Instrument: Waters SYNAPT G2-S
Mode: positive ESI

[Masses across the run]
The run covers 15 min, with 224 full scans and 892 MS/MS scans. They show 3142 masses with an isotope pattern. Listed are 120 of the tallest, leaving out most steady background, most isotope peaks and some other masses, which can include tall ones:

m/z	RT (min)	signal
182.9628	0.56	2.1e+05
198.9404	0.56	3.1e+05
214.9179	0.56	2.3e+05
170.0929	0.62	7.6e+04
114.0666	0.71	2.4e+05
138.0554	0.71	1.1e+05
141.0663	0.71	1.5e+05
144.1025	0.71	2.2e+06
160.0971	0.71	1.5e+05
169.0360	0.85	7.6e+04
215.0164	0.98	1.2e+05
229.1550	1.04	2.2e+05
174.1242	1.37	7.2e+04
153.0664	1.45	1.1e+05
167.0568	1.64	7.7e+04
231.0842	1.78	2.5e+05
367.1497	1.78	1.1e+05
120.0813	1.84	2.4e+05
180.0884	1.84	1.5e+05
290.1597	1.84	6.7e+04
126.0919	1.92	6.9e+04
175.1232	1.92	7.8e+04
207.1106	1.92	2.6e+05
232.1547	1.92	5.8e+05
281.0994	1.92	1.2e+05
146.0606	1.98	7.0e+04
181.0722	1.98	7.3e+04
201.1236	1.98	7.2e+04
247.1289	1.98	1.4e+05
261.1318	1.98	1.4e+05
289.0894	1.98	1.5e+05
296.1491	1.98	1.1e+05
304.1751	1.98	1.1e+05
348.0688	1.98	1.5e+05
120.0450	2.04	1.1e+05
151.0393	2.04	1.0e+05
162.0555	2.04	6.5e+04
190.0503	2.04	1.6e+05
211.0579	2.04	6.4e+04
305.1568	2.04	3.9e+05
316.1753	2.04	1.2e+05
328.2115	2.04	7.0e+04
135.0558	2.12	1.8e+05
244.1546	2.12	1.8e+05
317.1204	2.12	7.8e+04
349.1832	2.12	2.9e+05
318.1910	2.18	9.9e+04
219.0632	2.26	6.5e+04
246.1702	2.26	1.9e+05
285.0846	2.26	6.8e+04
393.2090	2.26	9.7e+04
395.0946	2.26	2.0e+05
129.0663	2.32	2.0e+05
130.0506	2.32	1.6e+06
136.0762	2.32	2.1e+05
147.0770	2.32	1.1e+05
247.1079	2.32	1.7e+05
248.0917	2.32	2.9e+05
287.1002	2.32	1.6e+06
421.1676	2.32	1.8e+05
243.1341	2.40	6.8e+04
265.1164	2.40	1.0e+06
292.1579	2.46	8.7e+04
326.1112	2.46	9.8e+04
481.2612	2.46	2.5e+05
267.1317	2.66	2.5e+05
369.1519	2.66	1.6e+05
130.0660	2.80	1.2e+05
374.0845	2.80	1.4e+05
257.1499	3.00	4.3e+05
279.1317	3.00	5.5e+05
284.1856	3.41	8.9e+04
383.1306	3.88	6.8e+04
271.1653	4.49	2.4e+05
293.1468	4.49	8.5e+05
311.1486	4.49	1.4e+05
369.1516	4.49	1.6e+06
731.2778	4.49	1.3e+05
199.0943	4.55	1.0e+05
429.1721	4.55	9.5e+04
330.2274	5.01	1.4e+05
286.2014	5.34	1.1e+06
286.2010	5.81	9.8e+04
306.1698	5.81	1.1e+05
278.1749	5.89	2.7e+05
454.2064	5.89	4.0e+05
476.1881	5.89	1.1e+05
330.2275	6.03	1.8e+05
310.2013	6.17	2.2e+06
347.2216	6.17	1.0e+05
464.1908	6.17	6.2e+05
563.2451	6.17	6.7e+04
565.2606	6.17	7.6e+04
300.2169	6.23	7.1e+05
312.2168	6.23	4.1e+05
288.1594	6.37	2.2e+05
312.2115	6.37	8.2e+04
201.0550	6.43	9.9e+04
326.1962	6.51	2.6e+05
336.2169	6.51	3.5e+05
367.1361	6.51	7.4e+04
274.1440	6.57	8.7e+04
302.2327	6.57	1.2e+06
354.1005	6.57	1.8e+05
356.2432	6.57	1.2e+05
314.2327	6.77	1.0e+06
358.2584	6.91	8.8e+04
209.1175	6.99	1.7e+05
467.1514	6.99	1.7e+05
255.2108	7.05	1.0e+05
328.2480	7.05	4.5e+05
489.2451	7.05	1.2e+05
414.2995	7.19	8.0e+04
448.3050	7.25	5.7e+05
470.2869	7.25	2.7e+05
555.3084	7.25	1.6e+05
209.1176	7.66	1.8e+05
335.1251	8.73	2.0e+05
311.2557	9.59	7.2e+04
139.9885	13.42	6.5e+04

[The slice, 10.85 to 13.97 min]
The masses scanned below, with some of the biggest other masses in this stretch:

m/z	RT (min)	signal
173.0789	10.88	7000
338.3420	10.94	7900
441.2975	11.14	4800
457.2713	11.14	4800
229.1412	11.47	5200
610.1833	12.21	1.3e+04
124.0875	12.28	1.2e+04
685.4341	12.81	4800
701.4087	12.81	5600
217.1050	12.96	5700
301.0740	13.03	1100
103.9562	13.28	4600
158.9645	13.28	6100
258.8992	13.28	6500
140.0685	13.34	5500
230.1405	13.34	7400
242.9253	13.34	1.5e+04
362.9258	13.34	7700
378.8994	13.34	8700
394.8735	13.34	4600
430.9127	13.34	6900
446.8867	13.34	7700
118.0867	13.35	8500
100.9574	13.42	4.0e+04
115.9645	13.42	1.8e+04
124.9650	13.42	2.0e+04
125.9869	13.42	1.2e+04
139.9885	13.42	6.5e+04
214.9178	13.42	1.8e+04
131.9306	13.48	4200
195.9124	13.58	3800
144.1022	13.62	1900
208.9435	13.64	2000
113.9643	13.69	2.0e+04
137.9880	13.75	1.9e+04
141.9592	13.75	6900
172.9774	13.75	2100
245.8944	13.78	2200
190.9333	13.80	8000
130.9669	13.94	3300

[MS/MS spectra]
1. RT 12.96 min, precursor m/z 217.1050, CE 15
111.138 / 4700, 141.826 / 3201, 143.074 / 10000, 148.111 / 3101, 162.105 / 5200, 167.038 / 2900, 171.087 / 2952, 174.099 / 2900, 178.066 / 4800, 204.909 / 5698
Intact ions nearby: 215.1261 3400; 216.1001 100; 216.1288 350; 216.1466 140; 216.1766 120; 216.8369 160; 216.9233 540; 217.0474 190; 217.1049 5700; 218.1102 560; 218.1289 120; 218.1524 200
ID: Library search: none. Formula: undetermined. Precursor loses HNCO to 174.099.

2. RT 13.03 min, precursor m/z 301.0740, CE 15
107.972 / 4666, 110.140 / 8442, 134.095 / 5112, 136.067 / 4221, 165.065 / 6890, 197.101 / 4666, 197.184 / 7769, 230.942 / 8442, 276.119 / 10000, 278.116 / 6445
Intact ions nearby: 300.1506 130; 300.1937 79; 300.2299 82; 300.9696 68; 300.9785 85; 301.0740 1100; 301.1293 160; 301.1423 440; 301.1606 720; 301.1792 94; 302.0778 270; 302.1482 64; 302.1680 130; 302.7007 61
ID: Ion formula C18H15NaOP+; adduct and structure open. This ion alone may not settle the call. Much of the strong signal is not assigned to this ion. The spectrum may be mixed.

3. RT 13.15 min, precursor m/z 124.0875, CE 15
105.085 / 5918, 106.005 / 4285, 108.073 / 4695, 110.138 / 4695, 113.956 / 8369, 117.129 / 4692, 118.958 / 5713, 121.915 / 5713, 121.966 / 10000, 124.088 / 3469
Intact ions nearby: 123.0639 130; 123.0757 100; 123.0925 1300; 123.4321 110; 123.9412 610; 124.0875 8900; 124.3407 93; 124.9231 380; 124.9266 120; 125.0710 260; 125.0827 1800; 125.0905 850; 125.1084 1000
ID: Best ion formula, uncertain: C6H10N3+. This scan alone may not settle the call. Much of the strong signal is not assigned to this ion.

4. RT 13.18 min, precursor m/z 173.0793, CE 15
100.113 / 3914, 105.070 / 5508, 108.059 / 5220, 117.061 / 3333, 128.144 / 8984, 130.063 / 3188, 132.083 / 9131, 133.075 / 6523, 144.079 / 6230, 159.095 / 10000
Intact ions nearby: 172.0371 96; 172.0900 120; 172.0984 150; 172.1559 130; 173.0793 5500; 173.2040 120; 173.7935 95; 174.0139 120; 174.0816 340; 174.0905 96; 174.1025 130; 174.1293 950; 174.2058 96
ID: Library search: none. Formula: undetermined. Low-mass fragments fit 105.070 C8H9+.

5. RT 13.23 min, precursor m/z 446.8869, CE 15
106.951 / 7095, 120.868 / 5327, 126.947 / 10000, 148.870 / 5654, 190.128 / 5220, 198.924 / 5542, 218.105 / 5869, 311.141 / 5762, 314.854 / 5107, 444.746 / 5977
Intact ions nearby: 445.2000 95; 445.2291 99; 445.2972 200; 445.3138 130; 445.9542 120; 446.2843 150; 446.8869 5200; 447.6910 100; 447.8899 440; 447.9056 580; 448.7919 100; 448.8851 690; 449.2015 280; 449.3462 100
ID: Reads as inorganic or metal-containing ion. This scan alone may not settle the call.

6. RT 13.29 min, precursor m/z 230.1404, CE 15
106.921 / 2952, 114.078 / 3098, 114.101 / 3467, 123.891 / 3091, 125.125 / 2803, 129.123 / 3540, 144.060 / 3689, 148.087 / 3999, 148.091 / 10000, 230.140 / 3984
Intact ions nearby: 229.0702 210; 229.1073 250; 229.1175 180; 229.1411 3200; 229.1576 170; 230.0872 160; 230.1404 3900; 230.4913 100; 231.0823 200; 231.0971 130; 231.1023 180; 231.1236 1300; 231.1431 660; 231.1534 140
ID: Best ion formula, uncertain: C12H16N5+. This ion alone may not settle the call. Much of the strong signal is not assigned to this ion.

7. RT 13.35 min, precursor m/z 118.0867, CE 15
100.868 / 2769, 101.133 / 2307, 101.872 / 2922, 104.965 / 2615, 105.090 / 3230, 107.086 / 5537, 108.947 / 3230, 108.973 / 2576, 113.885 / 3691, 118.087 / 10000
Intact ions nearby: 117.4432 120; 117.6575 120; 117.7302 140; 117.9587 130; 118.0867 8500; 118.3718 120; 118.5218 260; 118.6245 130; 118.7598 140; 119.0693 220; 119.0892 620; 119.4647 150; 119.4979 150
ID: Best ion formula, uncertain: C5H12NO2+. This scan alone may not settle the call. Much of the strong signal is not assigned to this ion.

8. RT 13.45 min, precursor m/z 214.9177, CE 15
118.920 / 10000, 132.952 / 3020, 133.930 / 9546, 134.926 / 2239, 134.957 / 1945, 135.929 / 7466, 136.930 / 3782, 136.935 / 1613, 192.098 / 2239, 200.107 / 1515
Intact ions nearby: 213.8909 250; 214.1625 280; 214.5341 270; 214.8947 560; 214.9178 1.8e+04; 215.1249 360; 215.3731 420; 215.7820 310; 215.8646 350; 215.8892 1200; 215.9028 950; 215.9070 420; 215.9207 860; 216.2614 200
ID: Reads as inorganic or metal-containing ion. This scan alone may not settle the call.

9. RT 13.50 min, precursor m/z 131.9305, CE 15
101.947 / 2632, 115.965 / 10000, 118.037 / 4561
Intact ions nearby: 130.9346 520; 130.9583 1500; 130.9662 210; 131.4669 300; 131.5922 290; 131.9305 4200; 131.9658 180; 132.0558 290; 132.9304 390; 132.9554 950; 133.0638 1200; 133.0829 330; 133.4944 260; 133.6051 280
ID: Reads as inorganic or metal-containing ion. This scan alone may not settle the call.

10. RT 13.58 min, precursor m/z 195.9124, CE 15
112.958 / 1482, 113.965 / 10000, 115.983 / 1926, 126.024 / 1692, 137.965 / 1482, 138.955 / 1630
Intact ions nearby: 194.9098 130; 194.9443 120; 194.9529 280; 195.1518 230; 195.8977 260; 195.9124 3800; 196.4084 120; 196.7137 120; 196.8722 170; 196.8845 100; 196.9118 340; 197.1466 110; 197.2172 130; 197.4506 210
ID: Reads as inorganic or metal-containing ion. This scan alone may not settle the call.

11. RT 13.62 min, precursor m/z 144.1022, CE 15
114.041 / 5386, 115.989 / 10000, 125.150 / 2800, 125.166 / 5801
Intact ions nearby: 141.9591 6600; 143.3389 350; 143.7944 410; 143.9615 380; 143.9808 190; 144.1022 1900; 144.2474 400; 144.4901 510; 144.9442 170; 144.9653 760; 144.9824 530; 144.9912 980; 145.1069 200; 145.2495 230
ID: Best ion formula, uncertain: C7H14NO2+. Much of the strong signal is not assigned to this ion. The spectrum may be mixed.

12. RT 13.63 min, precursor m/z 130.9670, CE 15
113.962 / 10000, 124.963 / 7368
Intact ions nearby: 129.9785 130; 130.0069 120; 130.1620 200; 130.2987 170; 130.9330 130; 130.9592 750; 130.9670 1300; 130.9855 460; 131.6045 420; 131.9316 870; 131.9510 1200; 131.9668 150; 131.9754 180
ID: Reads as inorganic or metal-containing ion. This scan alone may not settle the call. The spectrum may be mixed.

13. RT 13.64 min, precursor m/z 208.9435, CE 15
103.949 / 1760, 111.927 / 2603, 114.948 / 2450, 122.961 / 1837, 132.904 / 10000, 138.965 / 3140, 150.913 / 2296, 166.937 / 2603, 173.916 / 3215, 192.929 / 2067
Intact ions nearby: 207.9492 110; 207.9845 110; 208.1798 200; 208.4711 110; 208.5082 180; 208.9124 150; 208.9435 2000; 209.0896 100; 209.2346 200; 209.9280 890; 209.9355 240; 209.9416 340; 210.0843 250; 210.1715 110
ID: Reads as inorganic or metal-containing ion. This scan alone may not settle the call.

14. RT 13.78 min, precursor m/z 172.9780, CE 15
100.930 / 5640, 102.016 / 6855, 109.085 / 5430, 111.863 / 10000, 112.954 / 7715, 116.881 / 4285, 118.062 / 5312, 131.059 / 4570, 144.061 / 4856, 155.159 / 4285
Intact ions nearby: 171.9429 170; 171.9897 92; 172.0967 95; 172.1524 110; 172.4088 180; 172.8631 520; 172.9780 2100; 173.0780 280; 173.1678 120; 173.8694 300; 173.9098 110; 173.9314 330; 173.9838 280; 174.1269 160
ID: Reads as inorganic or metal-containing ion. This scan alone may not settle the call. The spectrum may be mixed.

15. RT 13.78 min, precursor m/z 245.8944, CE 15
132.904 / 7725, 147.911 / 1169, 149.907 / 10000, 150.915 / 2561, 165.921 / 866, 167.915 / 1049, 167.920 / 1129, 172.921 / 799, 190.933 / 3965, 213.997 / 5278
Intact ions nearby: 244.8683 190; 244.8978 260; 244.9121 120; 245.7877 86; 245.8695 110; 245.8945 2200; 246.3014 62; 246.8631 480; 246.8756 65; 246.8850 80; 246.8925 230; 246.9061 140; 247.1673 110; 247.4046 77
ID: Reads as inorganic or metal-containing ion.

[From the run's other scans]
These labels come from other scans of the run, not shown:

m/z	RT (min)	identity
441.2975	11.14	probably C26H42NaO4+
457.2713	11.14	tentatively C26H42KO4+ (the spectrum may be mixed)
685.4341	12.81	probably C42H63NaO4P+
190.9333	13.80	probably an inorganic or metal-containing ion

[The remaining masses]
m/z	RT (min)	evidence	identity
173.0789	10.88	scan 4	unknown
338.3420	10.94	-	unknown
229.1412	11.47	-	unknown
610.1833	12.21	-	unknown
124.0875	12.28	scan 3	tentatively C6H10N3+ (the spectrum may be mixed)
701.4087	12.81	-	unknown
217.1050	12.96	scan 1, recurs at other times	unknown (perhaps background, or a peak's tail)
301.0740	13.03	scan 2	probably C18H15NaOP+ (the spectrum may be mixed)
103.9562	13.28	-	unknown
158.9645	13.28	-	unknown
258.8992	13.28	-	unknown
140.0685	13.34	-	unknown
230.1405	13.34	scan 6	tentatively C12H16N5+ (the spectrum may be mixed)
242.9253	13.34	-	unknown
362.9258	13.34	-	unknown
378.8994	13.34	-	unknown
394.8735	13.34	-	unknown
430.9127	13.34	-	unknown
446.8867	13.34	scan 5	probably an inorganic or metal-containing ion
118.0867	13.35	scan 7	tentatively C5H12NO2+ (the spectrum may be mixed)
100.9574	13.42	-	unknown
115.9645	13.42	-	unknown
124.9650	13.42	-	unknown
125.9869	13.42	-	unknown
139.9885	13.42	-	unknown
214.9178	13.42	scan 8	probably an inorganic or metal-containing ion
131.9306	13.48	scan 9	probably an inorganic or metal-containing ion
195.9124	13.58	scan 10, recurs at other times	probably an inorganic or metal-containing ion (perhaps background, or a peak's tail)
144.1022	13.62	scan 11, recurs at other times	tentatively C7H14NO2+ (the spectrum may be mixed) (perhaps background, or a peak's tail)
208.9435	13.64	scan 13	probably an inorganic or metal-containing ion
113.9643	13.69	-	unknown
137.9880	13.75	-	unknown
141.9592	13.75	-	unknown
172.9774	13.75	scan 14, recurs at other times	probably an inorganic or metal-containing ion (perhaps background, or a peak's tail)
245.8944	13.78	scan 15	probably an inorganic or metal-containing ion
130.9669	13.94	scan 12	probably an inorganic or metal-containing ion